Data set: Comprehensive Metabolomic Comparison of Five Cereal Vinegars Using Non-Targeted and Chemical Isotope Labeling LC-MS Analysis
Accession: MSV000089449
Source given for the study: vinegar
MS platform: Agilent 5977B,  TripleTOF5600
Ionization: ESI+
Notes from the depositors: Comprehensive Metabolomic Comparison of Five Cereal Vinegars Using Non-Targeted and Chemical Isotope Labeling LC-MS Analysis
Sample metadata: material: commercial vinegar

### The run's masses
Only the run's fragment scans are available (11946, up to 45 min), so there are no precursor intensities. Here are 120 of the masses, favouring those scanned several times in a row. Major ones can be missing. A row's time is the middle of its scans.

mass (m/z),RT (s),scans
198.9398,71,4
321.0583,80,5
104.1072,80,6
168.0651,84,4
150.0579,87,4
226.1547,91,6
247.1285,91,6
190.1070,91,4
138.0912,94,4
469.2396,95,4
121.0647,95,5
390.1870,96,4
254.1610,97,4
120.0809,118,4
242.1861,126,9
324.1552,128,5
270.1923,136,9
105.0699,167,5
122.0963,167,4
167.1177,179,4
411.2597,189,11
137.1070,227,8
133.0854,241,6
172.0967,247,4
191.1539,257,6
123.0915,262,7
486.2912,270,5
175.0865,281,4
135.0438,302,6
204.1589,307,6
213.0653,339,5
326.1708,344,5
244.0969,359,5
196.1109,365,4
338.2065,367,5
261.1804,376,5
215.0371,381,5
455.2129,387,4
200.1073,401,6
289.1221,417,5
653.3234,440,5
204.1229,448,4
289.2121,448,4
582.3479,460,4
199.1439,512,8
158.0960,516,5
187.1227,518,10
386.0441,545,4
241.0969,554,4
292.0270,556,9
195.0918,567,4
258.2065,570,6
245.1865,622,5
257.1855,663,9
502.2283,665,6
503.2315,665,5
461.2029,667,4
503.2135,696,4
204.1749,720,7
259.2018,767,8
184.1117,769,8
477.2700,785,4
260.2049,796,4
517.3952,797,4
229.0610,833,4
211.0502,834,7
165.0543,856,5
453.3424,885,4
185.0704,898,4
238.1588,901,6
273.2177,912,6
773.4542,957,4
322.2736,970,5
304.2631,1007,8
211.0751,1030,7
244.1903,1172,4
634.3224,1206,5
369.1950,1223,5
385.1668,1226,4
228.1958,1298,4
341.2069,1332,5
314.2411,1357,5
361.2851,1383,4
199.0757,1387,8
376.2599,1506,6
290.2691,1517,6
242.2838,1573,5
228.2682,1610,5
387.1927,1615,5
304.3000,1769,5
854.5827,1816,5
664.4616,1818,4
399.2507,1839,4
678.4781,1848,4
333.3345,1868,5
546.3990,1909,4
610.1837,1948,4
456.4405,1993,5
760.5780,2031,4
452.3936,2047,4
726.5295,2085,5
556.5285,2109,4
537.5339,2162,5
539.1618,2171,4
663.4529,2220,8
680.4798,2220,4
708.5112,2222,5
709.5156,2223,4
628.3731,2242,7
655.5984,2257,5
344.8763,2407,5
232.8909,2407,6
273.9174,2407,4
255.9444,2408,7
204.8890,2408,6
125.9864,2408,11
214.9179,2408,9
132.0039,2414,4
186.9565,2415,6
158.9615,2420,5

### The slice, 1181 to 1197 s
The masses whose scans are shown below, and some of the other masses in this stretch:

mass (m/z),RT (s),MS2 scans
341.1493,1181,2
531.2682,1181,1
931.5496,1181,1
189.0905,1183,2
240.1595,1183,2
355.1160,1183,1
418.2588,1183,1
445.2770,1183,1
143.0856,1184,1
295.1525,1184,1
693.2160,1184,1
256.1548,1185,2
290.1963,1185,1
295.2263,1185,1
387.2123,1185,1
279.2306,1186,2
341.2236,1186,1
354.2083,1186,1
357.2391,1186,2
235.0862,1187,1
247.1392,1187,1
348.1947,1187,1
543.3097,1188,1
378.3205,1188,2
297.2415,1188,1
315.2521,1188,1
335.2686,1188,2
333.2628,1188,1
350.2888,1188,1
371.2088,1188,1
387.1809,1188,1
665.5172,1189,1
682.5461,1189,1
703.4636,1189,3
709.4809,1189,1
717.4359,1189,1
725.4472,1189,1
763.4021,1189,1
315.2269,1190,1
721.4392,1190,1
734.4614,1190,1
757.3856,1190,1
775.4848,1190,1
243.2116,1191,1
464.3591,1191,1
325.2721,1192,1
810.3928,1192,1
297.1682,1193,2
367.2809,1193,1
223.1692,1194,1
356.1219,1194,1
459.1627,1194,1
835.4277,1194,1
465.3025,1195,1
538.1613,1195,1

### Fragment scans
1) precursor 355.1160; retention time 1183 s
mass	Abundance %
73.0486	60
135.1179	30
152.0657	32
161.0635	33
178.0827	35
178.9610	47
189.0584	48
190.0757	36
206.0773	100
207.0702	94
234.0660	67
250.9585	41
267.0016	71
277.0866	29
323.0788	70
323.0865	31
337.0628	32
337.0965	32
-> Fragments with one fitting formula: 135.1179 C10H15+.

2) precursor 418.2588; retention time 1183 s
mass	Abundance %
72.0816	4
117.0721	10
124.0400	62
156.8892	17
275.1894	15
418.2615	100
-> Best ion formula, uncertain: C24H36NO5+.
Peak assignments: 418.2615: C24H36NO5+ (precursor); 275.1894: C17H25NO2+•; 124.0400: C6H6NO2+; 72.0816: C4H10N+
Candidates for C24H35NO5 [M+H]+, with the chance of each: CC1CCC2C(C)C(OC(=O)c3ccncc3)OC3OC(C)(C(C)C)CCC1C32O (0.15); not listed (0.85)

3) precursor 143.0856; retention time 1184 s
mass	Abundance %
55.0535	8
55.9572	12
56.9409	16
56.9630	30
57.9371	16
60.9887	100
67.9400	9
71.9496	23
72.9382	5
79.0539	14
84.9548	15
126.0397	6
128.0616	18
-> No confident match or formula.

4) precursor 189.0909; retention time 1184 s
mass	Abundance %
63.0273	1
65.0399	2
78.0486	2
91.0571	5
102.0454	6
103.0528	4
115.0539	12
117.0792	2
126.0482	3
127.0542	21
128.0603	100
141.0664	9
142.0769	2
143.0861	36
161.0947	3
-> Best ion formula, uncertain: C12H13O2+. This spectrum alone may not be enough to confirm it. Some main peaks are unassigned, so the spectrum may be mixed.

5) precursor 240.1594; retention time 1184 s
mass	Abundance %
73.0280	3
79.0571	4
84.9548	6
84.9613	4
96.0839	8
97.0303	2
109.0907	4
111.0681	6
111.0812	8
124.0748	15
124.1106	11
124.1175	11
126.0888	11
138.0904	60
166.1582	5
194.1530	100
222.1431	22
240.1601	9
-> Composition C13H22NO3+; not identified further. A better scan would help confirm this.

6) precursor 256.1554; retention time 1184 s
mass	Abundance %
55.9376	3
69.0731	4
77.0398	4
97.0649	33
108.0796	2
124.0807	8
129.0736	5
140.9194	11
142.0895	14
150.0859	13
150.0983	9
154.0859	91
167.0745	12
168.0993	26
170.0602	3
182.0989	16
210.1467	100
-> Best ion formula, uncertain: C13H22NO4+. A better scan would help confirm this.

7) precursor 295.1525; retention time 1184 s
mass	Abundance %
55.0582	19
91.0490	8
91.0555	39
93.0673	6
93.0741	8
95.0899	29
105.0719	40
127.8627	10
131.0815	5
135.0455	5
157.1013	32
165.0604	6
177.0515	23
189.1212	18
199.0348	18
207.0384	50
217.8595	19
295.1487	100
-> Fragments with one fitting formula: 157.1013 C12H13+, 131.0815 C5H11N2O2+, 91.0555 C7H7+. Commonly read as 91.0555 (benzyl or tropylium), though other structures fit.

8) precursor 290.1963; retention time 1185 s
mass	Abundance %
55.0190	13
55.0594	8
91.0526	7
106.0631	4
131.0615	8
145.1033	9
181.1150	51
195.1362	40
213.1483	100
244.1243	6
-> Best ion formula, uncertain: C14H28NO5+.
Peak assignments: 213.1483: C12H21O3+ (C2H7NO2 lost); 55.0190: C3H3O+

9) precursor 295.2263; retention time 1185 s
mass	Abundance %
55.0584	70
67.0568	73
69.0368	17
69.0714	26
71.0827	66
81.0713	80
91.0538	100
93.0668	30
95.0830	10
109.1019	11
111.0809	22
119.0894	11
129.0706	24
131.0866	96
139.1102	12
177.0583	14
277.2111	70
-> Composition C18H31O3+; not identified further.

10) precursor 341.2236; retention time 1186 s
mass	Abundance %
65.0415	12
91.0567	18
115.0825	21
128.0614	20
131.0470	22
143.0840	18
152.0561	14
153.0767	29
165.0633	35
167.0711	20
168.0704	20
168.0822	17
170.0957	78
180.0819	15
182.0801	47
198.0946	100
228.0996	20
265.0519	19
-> Best ion formula, uncertain: C21H29N2O2+. Some main peaks are unassigned, so the spectrum may be mixed.

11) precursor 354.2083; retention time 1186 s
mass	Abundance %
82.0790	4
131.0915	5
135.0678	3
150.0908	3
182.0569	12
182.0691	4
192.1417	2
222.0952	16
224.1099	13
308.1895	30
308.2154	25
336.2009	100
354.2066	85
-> Formula candidates: C19H32NO3S+, score 0.35.

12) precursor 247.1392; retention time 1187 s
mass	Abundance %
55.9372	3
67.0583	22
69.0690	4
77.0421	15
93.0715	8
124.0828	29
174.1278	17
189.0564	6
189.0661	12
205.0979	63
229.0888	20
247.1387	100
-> Fragments with one fitting formula: 174.1278 C12H16N+, 69.0690 C5H9+.

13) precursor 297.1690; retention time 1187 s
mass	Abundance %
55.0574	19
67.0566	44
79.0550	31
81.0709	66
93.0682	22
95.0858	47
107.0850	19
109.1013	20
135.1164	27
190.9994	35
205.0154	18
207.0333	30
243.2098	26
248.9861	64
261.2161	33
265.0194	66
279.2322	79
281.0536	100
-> Reads as siloxane background ion. A better scan would help confirm this.

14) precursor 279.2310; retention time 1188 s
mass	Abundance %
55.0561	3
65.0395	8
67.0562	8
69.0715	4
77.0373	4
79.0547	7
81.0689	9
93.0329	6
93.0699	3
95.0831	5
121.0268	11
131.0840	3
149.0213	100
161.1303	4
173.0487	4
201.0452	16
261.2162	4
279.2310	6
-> Composition C18H31O2+; not identified further. A better scan would help confirm this. Some main peaks are unassigned, so the spectrum may be mixed.

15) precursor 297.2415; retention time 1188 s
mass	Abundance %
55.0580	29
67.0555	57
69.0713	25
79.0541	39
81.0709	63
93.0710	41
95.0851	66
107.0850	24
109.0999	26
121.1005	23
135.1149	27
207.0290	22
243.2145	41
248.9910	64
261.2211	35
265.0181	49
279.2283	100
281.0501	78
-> Best ion formula, uncertain: C18H33O3+.

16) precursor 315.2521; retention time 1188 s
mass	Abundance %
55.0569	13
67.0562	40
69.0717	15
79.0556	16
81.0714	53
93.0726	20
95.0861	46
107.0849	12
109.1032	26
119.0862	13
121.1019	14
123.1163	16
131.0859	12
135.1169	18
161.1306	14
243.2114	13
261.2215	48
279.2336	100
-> C18H35O4+; most likely C18H34O4 as [M+H]+. No structure assigned. Likely class: Fatty Acyls.
Peak assignments: 279.2336: C18H31O2+ (2 H2O lost); 261.2215: C18H29O+ (3 H2O lost); 243.2114: C18H27+; 135.1169: C10H15+; 131.0859: C10H11+; 123.1163: C9H15+ (C9H20O4 lost); 121.1019: C9H13+; 119.0862: C9H11+; 107.0849: C8H11+; 95.0861: C7H11+

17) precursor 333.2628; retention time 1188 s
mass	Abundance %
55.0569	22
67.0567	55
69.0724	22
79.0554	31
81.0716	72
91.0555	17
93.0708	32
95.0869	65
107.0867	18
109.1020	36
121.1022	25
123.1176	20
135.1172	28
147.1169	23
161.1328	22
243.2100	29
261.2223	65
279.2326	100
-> Composition C18H37O5+; not identified further.
Peak assignments: 279.2326: C18H31O2+ (3 H2O lost); 261.2223: C18H29O+; 243.2100: C18H27+; 161.1328: C12H17+; 147.1169: C11H15+; 135.1172: C10H15+; 123.1176: C9H15+; 121.1022: C9H13+; 109.1020: C8H13+; 107.0867: C8H11+; 95.0869: C7H11+; 93.0708: C7H9+; 91.0555: C7H7+; 79.0554: C6H7+

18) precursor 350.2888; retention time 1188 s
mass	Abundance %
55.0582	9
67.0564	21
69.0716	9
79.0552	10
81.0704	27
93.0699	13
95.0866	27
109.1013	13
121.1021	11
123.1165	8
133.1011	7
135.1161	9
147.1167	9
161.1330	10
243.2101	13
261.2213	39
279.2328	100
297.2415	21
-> C18H40NO5+; most likely C18H36O5 as [M+NH4]+. No structure assigned. Likely class: Fatty Acyls.
Peak assignments: 297.2415: C18H33O3+ (2 H2O + NH3 lost); 279.2328: C18H31O2+; 261.2213: C18H29O+; 161.1330: C12H17+; 147.1167: C11H15+; 135.1161: C10H15+; 133.1011: C10H13+; 123.1165: C9H15+; 121.1021: C9H13+; 109.1013: C8H13+; 95.0866: C7H11+; 93.0699: C7H9+; 81.0704: C6H9+; 79.0552: C6H7+
Candidates for C18H36O5 [M+NH4]+, with the chance of each: Isophloionolic acid, O=C(O)CCCCCCCC(O)C(O)CCCCCCCCO (0.19); not listed (0.81)

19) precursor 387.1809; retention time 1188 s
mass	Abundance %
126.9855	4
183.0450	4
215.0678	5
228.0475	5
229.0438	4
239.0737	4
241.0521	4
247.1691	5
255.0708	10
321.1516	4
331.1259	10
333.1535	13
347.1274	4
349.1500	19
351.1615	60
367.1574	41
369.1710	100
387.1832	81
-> Precursor ion composition C20H24FN4O3+; no structure assigned.
Peak assignments: 387.1832: C20H24FN4O3+ (precursor); 369.1710: C20H22FN4O2+ (H2O lost); 351.1615: C20H20FN4O+ (2 H2O lost); 333.1535: C20H18FN4+ (3 H2O lost); 321.1516: C19H18FN4+; 255.0708: C15H10FNO2+•; 247.1691: C16H23O2+ (C4HFN4O lost); 241.0521: C12H6FN4O+ (C8H18O2 lost); 239.0737: C13H8FN4+ (C7H16O3 lost); 228.0475: C13H7FNO2+ (C7H17N3O lost)

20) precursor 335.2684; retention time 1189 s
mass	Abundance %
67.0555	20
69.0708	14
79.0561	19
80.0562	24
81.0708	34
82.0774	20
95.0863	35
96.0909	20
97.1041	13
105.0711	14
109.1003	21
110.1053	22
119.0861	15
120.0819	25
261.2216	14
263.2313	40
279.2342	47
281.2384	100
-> Precursor loses 3 H2O to 281.2384. Fragments with one fitting formula: 120.0819 C8H10N+, 119.0861 C9H11+, 105.0711 C8H9+, 95.0863 C7H11+, 81.0708 C6H9+, 69.0708 C5H9+, 67.0555 C5H7+. Commonly read as 120.0819 (phenylalanine immonium), though other structures fit.

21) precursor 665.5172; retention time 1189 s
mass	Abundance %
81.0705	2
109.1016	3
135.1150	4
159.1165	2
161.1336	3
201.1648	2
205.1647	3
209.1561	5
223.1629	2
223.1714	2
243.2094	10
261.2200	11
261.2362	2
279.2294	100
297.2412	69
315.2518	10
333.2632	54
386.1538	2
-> Comes out with scan 18, and the two masses fit one molecule, C18H36O5, as [M+NH4]+ there and [2M+H]+ here. So this ion is probably C36H73O10+.
Peak assignments: 333.2632: C18H37O5+; 315.2518: C18H35O4+; 297.2412: C18H33O3+

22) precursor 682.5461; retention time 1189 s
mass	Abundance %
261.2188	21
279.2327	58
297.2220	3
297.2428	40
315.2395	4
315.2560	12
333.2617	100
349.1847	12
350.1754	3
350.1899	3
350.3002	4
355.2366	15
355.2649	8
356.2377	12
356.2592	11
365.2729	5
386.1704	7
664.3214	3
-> Appears at about the same time as scan 18, and together they fit one molecule, C18H36O5, as [M+NH4]+ there and [2M+NH4]+ here. So this ion is probably C36H76NO10+.
Peak assignments: 356.2592: C23H34NO2+; 355.2649: C24H35O2+; 355.2366: C19H33NO5+•; 349.1847: C16H29O8+; 297.2428: C18H33O3+; 279.2327: C18H31O2+

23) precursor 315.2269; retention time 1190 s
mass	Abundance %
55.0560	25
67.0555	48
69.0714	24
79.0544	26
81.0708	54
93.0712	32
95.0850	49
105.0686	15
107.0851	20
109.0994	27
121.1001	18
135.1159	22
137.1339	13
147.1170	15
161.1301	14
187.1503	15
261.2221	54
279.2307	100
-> Best ion formula, uncertain: C19H32NaO2+.
Peak assignments: 261.2221: C18H29O+ (CH3NaO lost); 147.1170: C11H15+ (C8H17NaO2 lost); 137.1339: C10H17+ (C9H15NaO2 lost); 107.0851: C8H11+; 95.0850: C7H11+; 93.0712: C7H9+; 81.0708: C6H9+; 79.0544: C6H7+; 67.0555: C5H7+

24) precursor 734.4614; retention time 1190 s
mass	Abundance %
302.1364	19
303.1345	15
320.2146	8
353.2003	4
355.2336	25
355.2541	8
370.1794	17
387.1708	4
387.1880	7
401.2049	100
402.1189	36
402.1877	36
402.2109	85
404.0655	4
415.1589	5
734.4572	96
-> Formula candidates: C37H69NO11P+, score 0.08.

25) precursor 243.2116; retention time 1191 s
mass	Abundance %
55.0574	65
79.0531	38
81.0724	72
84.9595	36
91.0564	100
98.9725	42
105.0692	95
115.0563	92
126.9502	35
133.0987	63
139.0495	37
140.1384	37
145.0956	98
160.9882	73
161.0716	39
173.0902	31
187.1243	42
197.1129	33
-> Unknown.

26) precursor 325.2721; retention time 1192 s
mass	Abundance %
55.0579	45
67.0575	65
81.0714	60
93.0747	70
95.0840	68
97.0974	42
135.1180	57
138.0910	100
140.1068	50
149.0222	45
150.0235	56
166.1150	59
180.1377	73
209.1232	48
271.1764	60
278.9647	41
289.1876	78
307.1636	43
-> No annotation.

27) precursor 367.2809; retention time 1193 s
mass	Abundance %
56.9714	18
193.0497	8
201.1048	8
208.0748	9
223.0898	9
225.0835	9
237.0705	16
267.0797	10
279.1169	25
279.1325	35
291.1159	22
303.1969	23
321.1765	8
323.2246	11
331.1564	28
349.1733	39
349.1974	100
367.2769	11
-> No annotation.

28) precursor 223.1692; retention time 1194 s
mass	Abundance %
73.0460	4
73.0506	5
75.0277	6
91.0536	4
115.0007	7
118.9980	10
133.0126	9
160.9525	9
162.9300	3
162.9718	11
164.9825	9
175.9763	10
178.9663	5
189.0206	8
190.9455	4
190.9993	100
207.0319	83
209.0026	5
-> Best ion formula, uncertain: C14H23O2+. This spectrum alone may not be enough to confirm it. Some main peaks are unassigned, so the spectrum may be mixed.

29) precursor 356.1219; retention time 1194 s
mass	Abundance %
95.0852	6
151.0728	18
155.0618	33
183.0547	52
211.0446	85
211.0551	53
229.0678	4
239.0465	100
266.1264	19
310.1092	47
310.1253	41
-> Fragments with one fitting formula: 95.0852 C7H11+. Formula candidates: C16H20F2N3O2S+, score 0.27.

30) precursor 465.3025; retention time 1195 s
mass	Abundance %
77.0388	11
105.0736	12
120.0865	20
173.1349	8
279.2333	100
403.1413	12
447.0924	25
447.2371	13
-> Best ion formula, uncertain: C23H45O9+. A better scan would help confirm this.

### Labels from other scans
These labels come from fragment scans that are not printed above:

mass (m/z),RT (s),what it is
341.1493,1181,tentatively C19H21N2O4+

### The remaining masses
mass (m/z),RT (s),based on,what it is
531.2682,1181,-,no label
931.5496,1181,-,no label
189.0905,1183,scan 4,tentatively C12H13O2+ (the spectrum may be mixed)
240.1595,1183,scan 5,probably C13H22NO3+
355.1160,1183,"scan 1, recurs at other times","no label (perhaps background, or a peak's tail)"
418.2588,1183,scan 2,tentatively C24H36NO5+
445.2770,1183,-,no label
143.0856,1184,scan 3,no label
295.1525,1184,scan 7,no label
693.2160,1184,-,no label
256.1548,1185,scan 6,tentatively C13H22NO4+
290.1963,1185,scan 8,tentatively C14H28NO5+
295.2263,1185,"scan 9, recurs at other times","probably C18H31O3+ (perhaps background, or a peak's tail)"
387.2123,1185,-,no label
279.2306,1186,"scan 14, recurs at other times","probably C18H31O2+ (the spectrum may be mixed) (perhaps background, or a peak's tail)"
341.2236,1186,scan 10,tentatively C21H29N2O2+ (the spectrum may be mixed)
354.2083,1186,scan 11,no label
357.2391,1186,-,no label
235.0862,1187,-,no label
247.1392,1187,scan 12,no label
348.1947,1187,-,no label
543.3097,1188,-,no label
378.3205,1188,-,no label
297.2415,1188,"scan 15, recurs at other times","tentatively C18H33O3+ (perhaps background, or a peak's tail)"
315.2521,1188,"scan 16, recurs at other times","probably C18H34O4 [M+H]+ (perhaps background, or a peak's tail)"
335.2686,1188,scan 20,no label
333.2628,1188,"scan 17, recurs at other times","C18H37O5+ (perhaps background, or a peak's tail)"
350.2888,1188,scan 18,probably C18H36O5 [M+NH4]+
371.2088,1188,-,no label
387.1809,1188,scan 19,C20H24FN4O3+
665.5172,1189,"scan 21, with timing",probably [2M+H]+ of the molecule that gives 350.2888 (C18H36O5)
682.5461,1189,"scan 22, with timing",probably [2M+NH4]+ of the molecule that gives 350.2888 (C18H36O5)
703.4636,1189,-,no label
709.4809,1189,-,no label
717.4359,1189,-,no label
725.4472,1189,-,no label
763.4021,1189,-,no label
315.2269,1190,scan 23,tentatively C19H32NaO2+
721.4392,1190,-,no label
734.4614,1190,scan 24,no label
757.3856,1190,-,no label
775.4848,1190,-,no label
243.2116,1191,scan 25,no label
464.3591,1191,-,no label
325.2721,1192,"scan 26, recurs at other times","no label (perhaps background, or a peak's tail)"
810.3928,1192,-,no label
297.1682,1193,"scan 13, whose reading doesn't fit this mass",no label
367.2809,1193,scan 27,no label
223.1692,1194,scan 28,tentatively C14H23O2+ (the spectrum may be mixed)
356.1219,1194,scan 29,no label
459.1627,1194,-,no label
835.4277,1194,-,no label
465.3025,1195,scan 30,tentatively C23H45O9+
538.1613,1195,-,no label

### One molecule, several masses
- At 1188 s, 3 masses probably come from one molecule, C18H36O5: 350.2888 [M+NH4]+, 665.5172 [2M+H]+ and 682.5461 [2M+NH4]+.